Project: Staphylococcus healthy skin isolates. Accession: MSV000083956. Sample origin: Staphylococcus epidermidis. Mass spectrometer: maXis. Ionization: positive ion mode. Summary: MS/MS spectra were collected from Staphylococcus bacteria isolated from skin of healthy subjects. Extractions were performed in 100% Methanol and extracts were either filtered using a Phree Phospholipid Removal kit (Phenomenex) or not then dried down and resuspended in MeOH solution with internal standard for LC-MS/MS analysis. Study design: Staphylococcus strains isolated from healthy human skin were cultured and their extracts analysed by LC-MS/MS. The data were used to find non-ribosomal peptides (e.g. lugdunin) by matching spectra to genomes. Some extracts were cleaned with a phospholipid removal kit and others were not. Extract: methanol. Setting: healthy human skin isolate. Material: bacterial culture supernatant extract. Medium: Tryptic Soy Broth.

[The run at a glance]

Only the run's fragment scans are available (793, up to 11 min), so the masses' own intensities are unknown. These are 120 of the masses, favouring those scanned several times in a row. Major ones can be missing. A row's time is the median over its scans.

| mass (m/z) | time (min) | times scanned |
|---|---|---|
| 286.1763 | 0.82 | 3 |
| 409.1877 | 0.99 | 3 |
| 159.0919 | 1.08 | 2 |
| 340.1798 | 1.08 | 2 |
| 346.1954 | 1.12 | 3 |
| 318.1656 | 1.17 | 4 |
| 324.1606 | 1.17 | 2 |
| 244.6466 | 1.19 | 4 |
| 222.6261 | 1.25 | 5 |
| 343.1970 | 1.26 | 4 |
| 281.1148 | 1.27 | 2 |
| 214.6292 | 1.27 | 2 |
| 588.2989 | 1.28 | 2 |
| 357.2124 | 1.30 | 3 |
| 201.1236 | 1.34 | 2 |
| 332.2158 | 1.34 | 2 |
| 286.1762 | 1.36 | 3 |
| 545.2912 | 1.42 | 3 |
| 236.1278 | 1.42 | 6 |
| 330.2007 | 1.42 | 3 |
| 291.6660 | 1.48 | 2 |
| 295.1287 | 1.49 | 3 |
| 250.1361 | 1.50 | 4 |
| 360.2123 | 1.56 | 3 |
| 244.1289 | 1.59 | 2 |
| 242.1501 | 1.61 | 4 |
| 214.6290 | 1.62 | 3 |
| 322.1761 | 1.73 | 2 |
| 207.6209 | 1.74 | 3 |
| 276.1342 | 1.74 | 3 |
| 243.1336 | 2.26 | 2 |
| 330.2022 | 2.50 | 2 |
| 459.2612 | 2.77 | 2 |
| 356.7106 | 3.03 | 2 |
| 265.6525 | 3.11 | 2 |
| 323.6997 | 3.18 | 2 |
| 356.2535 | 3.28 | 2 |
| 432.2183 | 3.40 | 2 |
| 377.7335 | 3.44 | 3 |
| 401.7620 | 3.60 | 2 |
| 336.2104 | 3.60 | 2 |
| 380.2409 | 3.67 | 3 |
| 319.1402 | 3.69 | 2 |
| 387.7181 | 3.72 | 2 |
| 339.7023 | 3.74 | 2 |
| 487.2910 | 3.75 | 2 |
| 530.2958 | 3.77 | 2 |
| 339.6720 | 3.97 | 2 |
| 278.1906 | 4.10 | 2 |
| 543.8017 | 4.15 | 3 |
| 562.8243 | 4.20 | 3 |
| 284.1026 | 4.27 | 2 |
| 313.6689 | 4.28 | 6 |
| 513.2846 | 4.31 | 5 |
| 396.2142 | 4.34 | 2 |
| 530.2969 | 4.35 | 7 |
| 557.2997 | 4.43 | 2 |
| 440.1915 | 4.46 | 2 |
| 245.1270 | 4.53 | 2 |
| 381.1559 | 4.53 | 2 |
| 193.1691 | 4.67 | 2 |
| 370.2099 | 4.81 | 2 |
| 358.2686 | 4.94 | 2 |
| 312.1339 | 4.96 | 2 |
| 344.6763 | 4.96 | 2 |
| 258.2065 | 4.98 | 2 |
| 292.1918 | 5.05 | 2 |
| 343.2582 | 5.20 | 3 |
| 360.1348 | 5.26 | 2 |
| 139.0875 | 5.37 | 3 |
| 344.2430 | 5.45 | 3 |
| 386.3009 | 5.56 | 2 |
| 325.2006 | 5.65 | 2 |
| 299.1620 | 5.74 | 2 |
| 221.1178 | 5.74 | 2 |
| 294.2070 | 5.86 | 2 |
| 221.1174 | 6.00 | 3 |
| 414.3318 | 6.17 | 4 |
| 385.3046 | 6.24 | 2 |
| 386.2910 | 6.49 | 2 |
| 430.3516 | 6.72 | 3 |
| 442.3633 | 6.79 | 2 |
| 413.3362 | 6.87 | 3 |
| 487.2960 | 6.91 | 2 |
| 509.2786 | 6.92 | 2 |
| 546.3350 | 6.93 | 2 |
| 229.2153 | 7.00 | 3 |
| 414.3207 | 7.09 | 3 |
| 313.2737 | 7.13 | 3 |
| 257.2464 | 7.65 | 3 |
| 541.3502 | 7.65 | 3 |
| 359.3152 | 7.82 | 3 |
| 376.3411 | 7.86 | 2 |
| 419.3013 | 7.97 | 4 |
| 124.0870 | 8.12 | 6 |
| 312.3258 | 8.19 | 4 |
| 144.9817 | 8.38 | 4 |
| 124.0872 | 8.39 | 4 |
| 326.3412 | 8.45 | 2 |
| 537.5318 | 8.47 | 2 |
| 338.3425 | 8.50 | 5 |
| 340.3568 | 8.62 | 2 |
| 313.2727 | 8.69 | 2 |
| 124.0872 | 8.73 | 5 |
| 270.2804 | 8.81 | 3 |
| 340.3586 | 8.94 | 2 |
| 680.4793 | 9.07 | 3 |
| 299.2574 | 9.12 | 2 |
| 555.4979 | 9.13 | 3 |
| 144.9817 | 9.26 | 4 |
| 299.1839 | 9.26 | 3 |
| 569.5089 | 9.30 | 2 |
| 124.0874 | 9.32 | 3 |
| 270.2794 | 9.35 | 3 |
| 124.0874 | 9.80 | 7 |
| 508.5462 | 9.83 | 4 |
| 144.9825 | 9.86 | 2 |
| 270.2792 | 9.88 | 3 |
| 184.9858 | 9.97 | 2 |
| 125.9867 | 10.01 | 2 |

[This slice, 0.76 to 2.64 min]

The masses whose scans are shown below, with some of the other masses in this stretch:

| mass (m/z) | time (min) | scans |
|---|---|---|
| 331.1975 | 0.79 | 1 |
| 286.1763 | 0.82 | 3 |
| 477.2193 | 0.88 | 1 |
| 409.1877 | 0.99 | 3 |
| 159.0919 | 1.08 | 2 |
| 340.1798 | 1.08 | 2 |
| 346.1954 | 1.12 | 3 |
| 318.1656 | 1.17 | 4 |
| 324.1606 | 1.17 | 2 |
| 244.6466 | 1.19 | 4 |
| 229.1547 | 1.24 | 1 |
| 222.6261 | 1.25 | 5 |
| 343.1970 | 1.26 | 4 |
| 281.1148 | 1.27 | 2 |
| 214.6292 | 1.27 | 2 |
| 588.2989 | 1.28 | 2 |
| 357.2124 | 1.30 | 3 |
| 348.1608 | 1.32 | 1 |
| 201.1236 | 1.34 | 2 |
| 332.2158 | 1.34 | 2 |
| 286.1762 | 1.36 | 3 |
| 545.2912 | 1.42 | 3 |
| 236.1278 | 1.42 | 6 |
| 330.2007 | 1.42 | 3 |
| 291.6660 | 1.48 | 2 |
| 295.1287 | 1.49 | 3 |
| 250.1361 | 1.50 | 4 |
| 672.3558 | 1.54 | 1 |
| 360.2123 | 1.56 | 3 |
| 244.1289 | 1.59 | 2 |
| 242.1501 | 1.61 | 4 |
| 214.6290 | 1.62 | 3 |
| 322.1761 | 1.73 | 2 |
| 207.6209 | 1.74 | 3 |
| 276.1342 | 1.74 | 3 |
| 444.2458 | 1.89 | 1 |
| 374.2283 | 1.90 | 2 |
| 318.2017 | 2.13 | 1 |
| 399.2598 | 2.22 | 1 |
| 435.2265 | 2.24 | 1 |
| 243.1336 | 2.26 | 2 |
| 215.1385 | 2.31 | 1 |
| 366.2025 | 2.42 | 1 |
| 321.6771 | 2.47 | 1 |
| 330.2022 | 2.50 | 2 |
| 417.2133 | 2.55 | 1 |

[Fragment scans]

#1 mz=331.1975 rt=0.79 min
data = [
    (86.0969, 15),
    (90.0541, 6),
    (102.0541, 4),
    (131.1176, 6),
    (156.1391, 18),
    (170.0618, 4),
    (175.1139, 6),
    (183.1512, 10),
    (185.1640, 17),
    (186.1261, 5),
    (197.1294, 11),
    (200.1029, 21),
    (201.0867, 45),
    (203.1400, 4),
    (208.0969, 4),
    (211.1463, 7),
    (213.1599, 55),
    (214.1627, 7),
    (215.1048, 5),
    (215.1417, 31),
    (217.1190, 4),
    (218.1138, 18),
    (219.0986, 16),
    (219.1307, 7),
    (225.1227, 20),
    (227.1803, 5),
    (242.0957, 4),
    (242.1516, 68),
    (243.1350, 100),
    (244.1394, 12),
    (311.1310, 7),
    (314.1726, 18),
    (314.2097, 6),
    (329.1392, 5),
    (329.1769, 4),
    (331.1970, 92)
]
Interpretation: Losses from the precursor: NH3 to 314.1726. Formula candidates: C14H27N4O5+, score 0.72. Top candidate: [M+H]+ of C14H26N4O5. If C14H27N4O5+: fragments: 314.1726 C14H24N3O5+, 243.1350 C11H19N2O4+, 242.1516 C11H20N3O3+, 225.1227 C11H17N2O3+, 219.0986 C8H15N2O5+, 218.1138 C8H16N3O4+, 213.1599 C11H21N2O2+, 211.1463 C11H19N2O2+, 203.1400 C9H19N2O3+, 201.0867 C8H13N2O4+, 200.1029 C8H14N3O3+, 197.1294 C10H17N2O2+, 186.1261 C13H16N+, 185.1640 C10H21N2O+, 156.1391 C9H18NO+, 131.1176 C6H15N2O+, 90.0541 C3H8NO2+, 86.0969 C5H12N+. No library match.

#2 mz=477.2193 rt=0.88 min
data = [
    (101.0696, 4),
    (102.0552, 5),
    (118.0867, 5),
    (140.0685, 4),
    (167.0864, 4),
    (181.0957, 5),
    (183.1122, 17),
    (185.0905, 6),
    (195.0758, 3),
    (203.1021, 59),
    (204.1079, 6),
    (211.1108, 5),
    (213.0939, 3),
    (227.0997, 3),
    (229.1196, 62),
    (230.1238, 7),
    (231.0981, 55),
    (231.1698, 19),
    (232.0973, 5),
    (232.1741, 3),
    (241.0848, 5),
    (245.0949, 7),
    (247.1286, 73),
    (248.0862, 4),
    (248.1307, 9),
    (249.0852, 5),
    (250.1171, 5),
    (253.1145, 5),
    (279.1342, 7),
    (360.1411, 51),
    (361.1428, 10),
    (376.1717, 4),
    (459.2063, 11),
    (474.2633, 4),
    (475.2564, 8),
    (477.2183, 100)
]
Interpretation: C19H33N4O10+; most likely C19H32N4O10 as [M+H]+. No structure assigned. Confidence 0.93. Class: Polypeptides.
Possible structures for C19H32N4O10 [M+H]+ (probability):
  CC(C)C(NC(=O)C(CCC(=O)O)NC(=O)C(CCC(=O)O)NC(=O)C(N)C(C)O)C(=O)O (in silico): 13%
  none of these: 87%
Peak assignments:
  101.0696 C4H9N2O+
  102.0552 C4H8NO2+
  118.0867 C5H12NO2+
  167.0864 C13H11+
  181.0957 C9H13N2O2+
  183.1122 C9H15N2O2+
  185.0905 C8H13N2O3+
  195.0758 C9H11N2O3+
  203.1021 C8H15N2O4+
  211.1108 C15H15O+
  231.0981 C9H15N2O5+
  231.1698 C11H23N2O3+
  232.0973 C13H14NO3+
  241.0848 C15H13O3+
  247.1286 C10H19N2O5+
  248.0862 C8H14N3O6+
  250.1171 C12H16N3O3+
  253.1145 C7H17N4O6+
  279.1342 C14H19N2O4+
  360.1411 C14H22N3O8+
  376.1717 C15H26N3O8+
  459.2063 C19H31N4O9+ (H2O lost)
  477.2183 C19H33N4O10+ (precursor)

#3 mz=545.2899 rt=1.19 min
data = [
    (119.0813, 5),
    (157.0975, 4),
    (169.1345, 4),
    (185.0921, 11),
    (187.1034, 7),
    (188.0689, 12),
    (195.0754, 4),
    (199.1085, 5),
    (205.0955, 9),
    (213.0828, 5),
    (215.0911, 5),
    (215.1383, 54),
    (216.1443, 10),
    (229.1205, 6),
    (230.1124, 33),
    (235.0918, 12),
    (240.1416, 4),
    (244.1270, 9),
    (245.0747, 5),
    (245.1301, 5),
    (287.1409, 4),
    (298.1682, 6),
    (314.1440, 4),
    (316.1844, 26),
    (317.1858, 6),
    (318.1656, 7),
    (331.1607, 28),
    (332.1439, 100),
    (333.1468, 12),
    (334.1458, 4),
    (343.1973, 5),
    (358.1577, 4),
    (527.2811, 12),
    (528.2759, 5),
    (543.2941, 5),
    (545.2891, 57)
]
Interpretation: C23H41N6O9+; most likely C23H40N6O9 as [M+H]+. No structure assigned. Confidence 0.84.
Peak assignments:
  119.0813 C4H11N2O2+
  157.0975 C7H13N2O2+
  169.1345 C9H17N2O+
  185.0921 C8H13N2O3+
  195.0754 C9H11N2O3+
  199.1085 C9H15N2O3+
  213.0828 C4H13N4O6+
  215.1383 C10H19N2O3+
  230.1124 C9H16N3O4+
  318.1656 C13H24N3O6+
  331.1607 C13H23N4O6+
  527.2811 C23H39N6O8+ (H2O lost)
  545.2891 C23H41N6O9+ (precursor)

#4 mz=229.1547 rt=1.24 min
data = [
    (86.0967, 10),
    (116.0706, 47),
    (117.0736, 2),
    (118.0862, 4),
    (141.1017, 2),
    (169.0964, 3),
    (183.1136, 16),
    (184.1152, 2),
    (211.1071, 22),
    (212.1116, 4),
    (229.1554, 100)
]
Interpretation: C11H21N2O3+; most likely C11H20N2O3 as [M+H]+. No structure assigned. Confidence 0.95. Class: Carboxylic acids and derivatives.
Peak assignments:
  86.0967 C5H12N+
  116.0706 C5H10NO2+
  118.0862 C5H12NO2+
  141.1017 C7H13N2O+ (C4H8O2 lost)
  169.0964 C8H13N2O2+ (C3H8O lost)
  183.1136 C9H15N2O2+ (C2H6O lost)
  229.1554 C11H21N2O3+ (precursor)

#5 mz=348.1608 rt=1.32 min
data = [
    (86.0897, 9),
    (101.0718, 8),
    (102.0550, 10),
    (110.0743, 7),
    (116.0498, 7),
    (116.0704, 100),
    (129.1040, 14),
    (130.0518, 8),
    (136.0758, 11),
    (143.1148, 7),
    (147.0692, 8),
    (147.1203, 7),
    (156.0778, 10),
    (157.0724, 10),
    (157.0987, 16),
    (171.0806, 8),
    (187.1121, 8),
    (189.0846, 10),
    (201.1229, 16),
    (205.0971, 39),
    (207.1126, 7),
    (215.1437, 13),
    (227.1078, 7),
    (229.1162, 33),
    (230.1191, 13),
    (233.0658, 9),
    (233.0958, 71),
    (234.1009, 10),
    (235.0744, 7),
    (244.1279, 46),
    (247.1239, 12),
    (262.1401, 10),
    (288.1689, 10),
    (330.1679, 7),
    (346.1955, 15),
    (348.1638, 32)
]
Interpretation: C14H26N3O5S+; most likely C14H25N3O5S as [M+H]+. No structure assigned. Confidence 0.92. Class: Carboxylic acids and derivatives.
Possible structures for C14H25N3O5S [M+H]+ (probability):
  Thr-Met-Pro, CSCCC(NC(=O)C(N)C(C)O)C(=O)N1CCCC1C(=O)O: 43%
  none of these: 57%
Peak assignments:
  101.0718 C4H9N2O+
  102.0550 C4H8NO2+
  116.0498 C8H6N+
  116.0704 C5H10NO2+
  129.1040 C6H13N2O+
  136.0758 C8H10NO+
  147.1203 C8H19S+
  157.0987 C7H13N2O2+
  171.0806 C12H11O+
  187.1121 C13H15O+
  189.0846 C7H13N2O4+
  201.1229 C9H17N2O3+
  205.0971 C11H13N2O2+
  207.1126 C11H15N2O2+
  229.1162 C10H17N2O4+
  233.0958 C9H17N2O3S+
  235.0744 C8H15N2O4S+
  244.1279 C10H18N3O4+
  262.1401 C10H20N3O5+ (C4H6S lost)

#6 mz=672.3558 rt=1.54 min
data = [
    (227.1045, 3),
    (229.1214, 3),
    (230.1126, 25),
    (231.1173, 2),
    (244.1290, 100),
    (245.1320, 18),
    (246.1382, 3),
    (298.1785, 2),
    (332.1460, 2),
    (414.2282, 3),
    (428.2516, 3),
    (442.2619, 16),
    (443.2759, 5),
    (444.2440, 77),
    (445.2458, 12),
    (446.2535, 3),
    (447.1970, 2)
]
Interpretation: C29H50N7O11+; most likely C29H49N7O11 as [M+H]+. No structure assigned. Confidence 0.72.

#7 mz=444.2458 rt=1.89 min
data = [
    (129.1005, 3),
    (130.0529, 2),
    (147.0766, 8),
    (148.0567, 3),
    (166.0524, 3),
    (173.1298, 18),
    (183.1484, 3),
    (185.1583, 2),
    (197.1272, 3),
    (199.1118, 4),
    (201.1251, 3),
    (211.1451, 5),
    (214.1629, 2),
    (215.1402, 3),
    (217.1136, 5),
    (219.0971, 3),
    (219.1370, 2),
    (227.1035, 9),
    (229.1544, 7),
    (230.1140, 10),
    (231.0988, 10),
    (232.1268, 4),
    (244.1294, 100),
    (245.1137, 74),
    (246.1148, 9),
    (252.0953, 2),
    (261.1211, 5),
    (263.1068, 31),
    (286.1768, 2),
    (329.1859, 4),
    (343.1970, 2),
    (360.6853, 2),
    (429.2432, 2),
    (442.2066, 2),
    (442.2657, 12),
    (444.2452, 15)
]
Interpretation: C19H34N5O7+; most likely C19H33N5O7 as [M+H]+. No structure assigned. Confidence 0.92.
Peak assignments:
  147.0766 C5H11N2O3+
  173.1298 C8H17N2O2+
  211.1451 C11H19N2O2+
  227.1035 C10H15N2O4+
  229.1544 C11H21N2O3+
  230.1140 C9H16N3O4+
  244.1294 C10H18N3O4+
  245.1137 C10H17N2O5+
  261.1211 C9H17N4O5+
  444.2452 C19H34N5O7+ (precursor)

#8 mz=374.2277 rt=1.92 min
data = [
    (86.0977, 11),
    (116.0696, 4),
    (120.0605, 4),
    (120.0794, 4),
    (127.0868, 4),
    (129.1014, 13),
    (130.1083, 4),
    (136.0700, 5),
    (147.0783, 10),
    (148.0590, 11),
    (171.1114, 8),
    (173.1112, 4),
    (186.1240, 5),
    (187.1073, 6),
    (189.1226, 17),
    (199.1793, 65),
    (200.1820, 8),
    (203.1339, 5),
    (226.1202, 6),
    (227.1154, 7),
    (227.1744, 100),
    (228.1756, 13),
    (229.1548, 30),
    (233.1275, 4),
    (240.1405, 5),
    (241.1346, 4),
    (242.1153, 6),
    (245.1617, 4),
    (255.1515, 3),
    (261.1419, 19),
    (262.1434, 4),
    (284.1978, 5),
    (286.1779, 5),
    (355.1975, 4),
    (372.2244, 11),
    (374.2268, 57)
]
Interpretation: C17H32N3O6+; most likely C17H31N3O6 as [M+H]+. No structure assigned. Confidence 0.94.
Possible structures for C17H31N3O6 [M+H]+ (probability):
  Ile-Ile-Glu, CCC(C)C(N)C(=O)NC(C(=O)NC(CCC(=O)O)C(=O)O)C(C)CC: 5%
  Leu-Ile-Glu, CCC(C)C(NC(=O)C(N)CC(C)C)C(=O)NC(CCC(=O)O)C(=O)O: 4%
  Leu-Leu-Glu, CC(C)CC(N)C(=O)NC(CC(C)C)C(=O)NC(CCC(=O)O)C(=O)O: 3%
  none of these: 88%
Peak assignments:
  86.0977 C5H12N+
  116.0696 C5H10NO2+
  120.0794 C8H10N+
  129.1014 C6H13N2O+
  136.0700 C3H10N3O3+
  148.0590 C5H10NO4+
  171.1114 C8H15N2O2+
  186.1240 C8H16N3O2+
  187.1073 C8H15N2O3+
  189.1226 C8H17N2O3+
  199.1793 C11H23N2O+
  227.1744 C12H23N2O2+
  229.1548 C11H21N2O3+
  240.1405 C16H18NO+
  261.1419 C11H21N2O5+
  284.1978 C14H26N3O3+ (C3H6O3 lost)
  286.1779 C13H24N3O4+ (C4H8O2 lost)

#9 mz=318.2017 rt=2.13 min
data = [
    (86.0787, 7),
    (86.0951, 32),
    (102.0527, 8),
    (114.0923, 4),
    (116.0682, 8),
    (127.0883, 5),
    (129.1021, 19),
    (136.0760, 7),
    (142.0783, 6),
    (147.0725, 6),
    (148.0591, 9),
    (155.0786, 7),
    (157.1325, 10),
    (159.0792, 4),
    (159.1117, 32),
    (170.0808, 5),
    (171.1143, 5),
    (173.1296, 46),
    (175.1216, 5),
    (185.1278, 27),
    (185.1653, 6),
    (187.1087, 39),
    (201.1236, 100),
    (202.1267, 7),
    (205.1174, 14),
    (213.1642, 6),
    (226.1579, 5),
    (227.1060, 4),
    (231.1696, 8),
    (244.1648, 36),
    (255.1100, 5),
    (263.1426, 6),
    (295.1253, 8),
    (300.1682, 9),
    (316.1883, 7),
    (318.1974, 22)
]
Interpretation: C14H28N3O5+; most likely C14H27N3O5 as [M+H]+. No structure assigned. Confidence 0.97.
Peak assignments:
  86.0951 C5H12N+
  114.0923 C6H12NO+
  127.0883 C6H11N2O+
  129.1021 C6H13N2O+
  136.0760 C8H10NO+
  148.0591 C5H10NO4+
  157.1325 C8H17N2O+
  159.0792 C11H11O+
  159.1117 C7H15N2O2+
  170.0808 C8H12NO3+
  171.1143 C8H15N2O2+
  173.1296 C8H17N2O2+
  175.1216 C11H15N2+
  185.1278 C9H17N2O2+
  185.1653 C10H21N2O+
  187.1087 C8H15N2O3+
  201.1236 C9H17N2O3+
  205.1174 C8H17N2O4+
  231.1696 C11H23N2O3+ (C3H5NO2 lost)
  244.1648 C11H22N3O3+ (C3H6O2 lost)

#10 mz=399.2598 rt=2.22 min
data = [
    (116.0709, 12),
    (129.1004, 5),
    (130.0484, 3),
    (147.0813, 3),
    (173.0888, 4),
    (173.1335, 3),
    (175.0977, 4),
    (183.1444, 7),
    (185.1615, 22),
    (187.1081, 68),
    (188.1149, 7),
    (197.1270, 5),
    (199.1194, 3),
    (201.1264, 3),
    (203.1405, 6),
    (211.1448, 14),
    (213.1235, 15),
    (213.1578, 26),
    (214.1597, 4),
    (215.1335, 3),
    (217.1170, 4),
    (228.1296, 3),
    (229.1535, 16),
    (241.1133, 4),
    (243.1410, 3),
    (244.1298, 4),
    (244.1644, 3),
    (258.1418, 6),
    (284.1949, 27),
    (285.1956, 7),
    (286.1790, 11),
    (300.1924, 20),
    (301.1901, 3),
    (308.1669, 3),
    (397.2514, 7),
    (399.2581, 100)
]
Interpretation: C19H35N4O5+; most likely C19H34N4O5 as [M+H]+. No structure assigned. Confidence 0.92. Class: Polypeptides.
Peak assignments:
  116.0709 C5H10NO2+
  129.1004 C6H13N2O+
  147.0813 C10H11O+
  173.1335 C13H17+
  187.1081 C8H15N2O3+
  197.1270 C10H17N2O2+
  199.1194 C8H15N4O2+
  201.1264 C14H17O+
  211.1448 C11H19N2O2+
  213.1235 C10H17N2O3+
  213.1578 C11H21N2O2+
  217.1170 C9H17N2O4+
  229.1535 C11H21N2O3+
  244.1298 C10H18N3O4+
  244.1644 C11H22N3O3+
  258.1418 C11H20N3O4+
  284.1949 C14H26N3O3+
  300.1924 C14H26N3O4+ (C5H9NO lost)

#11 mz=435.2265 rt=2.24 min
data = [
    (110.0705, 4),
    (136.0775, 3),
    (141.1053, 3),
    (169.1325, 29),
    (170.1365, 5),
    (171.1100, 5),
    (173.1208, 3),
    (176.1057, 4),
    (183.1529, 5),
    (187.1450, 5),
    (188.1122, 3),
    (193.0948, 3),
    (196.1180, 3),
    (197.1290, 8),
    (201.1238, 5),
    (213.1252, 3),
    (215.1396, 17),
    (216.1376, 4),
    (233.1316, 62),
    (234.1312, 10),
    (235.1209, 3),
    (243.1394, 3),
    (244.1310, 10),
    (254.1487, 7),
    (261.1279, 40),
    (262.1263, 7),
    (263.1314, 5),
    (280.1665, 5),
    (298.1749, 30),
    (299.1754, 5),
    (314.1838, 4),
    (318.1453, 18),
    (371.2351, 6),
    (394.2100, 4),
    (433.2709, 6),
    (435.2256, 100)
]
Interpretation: Tentative composition C18H35N4O6S+. Another ion of the same compound would help confirm this. Confidence 0.66.
Peak assignments:
  110.0705 C5H8N3+
  169.1325 C9H17N2O+
  176.1057 C11H14NO+
  187.1450 C9H19N2O2+
  188.1122 C9H18NOS+
  196.1180 C7H18NO5+
  197.1290 C10H17N2O2+
  201.1238 C9H17N2O3+
  215.1396 C10H19N2O3+
  216.1376 C14H18NO+
  254.1487 C12H20N3O3+
  298.1749 C14H24N3O4+
  318.1453 C13H24N3O4S+
  435.2256 C18H35N4O6S+ (precursor)

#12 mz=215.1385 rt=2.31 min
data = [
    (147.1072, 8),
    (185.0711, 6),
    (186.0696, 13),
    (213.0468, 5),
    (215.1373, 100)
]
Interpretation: Tentative composition C10H19N2O3+. This scan alone may not settle the call.

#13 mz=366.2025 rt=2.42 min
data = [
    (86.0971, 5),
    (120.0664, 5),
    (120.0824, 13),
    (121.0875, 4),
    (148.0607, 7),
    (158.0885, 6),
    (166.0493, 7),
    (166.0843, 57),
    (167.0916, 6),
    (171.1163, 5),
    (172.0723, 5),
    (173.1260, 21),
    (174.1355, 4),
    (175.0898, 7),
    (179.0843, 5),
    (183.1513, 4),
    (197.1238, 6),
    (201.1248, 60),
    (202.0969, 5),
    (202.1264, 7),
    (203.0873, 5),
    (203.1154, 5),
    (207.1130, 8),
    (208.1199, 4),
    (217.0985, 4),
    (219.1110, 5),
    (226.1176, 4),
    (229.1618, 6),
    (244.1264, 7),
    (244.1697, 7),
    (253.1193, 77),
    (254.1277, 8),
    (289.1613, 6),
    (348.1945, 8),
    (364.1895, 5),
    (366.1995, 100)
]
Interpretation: [M+H]+ of C18H27N3O5; a weak lead is Leu-Ser-Phe, CC(C)CC(N)C(=O)NC(CO)C(=O)NC(Cc1ccccc1)C(=O)O or something close to it. Confidence 0.52. Class: Polypeptides. This scan alone may not settle the call.
Possible structures for C18H27N3O5 [M+H]+ (probability):
  Leu-Ser-Phe, CC(C)CC(N)C(=O)NC(CO)C(=O)NC(Cc1ccccc1)C(=O)O: 29%
  Ile-Ser-Phe, CCC(C)C(N)C(=O)NC(CO)C(=O)NC(Cc1ccccc1)C(=O)O: 9%
  none of these: 62%
Peak assignments:
  86.0971 C5H12N+
  120.0664 C4H10NO3+
  120.0824 C8H10N+
  148.0607 C5H10NO4+
  166.0493 C8H8NO3+
  166.0843 C9H12NO2+
  167.0916 C6H15O5+
  171.1163 C13H15+
  172.0723 C6H10N3O3+
  179.0843 C14H11+
  202.0969 C11H12N3O+
  203.0873 C16H11+
  207.1130 C11H15N2O2+
  219.1110 C12H15N2O2+
  226.1176 C10H16N3O3+
  244.1264 C10H18N3O4+
  244.1697 C16H22NO+
  254.1277 C15H16N3O+
  348.1945 C18H26N3O4+ (H2O lost)
  366.1995 C18H28N3O5+ (precursor)

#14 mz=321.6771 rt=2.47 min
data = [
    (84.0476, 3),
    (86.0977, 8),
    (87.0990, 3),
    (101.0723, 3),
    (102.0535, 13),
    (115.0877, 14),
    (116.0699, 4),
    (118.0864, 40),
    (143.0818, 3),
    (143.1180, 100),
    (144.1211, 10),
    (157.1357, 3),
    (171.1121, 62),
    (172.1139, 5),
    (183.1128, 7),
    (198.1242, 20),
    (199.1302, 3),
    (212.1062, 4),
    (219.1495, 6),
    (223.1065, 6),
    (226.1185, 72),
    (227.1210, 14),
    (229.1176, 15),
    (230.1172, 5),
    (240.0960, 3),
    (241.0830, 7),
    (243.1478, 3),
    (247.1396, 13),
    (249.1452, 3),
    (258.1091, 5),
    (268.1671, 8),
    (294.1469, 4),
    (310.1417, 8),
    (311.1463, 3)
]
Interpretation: Small ions: 118.0864 C5H12NO2+, 115.0877 C5H11N2O+, 102.0535 C4H8NO2+, 86.0977 C5H12N+. No formula scored well. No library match.

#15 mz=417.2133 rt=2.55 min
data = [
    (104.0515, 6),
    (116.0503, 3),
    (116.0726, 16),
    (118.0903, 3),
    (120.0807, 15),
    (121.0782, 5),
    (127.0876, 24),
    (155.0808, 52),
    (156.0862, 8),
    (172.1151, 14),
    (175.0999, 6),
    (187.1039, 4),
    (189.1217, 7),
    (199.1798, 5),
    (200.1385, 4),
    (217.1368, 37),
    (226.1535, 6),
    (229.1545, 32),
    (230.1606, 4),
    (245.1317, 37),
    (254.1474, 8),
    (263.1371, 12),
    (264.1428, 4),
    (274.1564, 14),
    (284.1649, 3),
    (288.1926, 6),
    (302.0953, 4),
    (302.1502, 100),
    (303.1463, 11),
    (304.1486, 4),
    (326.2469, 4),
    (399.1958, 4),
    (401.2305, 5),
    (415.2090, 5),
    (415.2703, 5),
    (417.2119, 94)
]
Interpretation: C21H29N4O5+; most likely C21H28N4O5 as [M+H]+. No structure assigned. Confidence 0.76.
Possible structures for C21H28N4O5 [M+H]+ (probability):
  NCC(=O)N1CCCC1C(=O)NC(Cc1ccccc1)C(=O)N1CCCC1C(=O)O (in silico): 12%
  none of these: 88%
Peak assignments:
  120.0807 C8H10N+
  127.0876 C6H11N2O+
  155.0808 C7H11N2O2+
  189.1217 C8H17N2O3+
  199.1798 C11H23N2O+
  200.1385 C9H18N3O2+
  226.1535 C11H20N3O2+
  229.1545 C11H21N2O3+
  245.1317 C19H17+
  254.1474 C12H20N3O3+
  302.1502 C16H20N3O3+

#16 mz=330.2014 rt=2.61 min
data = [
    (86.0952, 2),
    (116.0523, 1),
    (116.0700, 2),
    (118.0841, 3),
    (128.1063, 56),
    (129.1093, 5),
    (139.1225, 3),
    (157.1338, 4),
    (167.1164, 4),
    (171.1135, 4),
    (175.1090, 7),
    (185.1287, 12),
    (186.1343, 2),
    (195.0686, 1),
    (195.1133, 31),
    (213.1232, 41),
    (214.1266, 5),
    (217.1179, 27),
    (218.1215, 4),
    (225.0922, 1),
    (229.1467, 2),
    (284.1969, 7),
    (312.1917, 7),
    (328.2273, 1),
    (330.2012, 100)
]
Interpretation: Tentative composition C15H28N3O5+. Confidence 0.77.
Peak assignments:
  86.0952 C5H12N+
  128.1063 C7H14NO+
  139.1225 C8H15N2+
  157.1338 C8H17N2O+
  167.1164 C9H15N2O+
  171.1135 C8H15N2O2+
  175.1090 C7H15N2O3+
  185.1287 C9H17N2O2+
  195.1133 C10H15N2O2+
  213.1232 C10H17N2O3+
  217.1179 C9H17N2O4+
  284.1969 C14H26N3O3+ (CH2O2 lost)
  312.1917 C15H26N3O4+ (H2O lost)
  330.2012 C15H28N3O5+ (precursor)

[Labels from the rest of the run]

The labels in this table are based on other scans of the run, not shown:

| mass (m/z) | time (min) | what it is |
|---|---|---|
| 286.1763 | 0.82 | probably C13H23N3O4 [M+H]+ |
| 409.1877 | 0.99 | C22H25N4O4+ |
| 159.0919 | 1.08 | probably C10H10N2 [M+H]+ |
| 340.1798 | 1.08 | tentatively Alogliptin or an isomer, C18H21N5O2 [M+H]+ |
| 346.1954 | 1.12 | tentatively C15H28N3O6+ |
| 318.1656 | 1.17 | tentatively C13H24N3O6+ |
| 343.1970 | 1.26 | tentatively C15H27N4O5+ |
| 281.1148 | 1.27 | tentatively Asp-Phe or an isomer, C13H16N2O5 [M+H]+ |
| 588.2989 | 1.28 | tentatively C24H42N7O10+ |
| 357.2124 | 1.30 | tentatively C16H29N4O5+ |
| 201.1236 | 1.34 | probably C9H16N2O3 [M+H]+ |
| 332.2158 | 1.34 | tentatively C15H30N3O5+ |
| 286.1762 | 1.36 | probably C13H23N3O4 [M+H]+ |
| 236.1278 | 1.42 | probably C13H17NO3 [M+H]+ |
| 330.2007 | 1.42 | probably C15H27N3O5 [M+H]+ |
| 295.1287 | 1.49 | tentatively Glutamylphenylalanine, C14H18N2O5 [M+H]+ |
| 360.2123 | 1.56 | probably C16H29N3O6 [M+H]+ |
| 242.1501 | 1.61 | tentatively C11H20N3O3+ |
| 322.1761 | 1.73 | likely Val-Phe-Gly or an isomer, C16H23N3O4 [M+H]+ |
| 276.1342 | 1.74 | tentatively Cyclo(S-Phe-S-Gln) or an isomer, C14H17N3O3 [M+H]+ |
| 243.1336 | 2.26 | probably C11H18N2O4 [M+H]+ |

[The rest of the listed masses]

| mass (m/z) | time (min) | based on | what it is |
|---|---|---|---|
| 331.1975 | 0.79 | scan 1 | no label |
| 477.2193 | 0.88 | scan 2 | probably C19H32N4O10 [M+H]+ |
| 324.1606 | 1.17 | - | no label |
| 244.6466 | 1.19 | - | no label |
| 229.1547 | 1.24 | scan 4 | probably C11H20N2O3 [M+H]+ |
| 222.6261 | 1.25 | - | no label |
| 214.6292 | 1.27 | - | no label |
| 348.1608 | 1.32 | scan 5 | probably C14H25N3O5S [M+H]+ |
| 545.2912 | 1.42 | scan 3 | probably C23H40N6O9 [M+H]+ |
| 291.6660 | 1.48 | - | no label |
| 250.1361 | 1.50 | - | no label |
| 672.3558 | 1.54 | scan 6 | probably C29H49N7O11 [M+H]+ |
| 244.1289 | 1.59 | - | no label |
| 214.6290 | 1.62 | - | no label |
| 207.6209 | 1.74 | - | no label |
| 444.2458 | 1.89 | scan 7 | probably C19H33N5O7 [M+H]+ |
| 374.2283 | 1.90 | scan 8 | probably C17H31N3O6 [M+H]+ |
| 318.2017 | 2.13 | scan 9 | probably C14H27N3O5 [M+H]+ |
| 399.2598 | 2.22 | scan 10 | probably C19H34N4O5 [M+H]+ |
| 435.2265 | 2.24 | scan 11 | tentatively C18H35N4O6S+ |
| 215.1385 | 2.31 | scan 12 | tentatively C10H19N2O3+ |
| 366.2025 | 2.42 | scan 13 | tentatively Leu-Ser-Phe or an isomer, C18H27N3O5 [M+H]+ |
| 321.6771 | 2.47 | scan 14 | no label |
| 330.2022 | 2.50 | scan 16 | tentatively C15H28N3O5+ |
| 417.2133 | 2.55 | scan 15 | probably C21H28N4O5 [M+H]+ |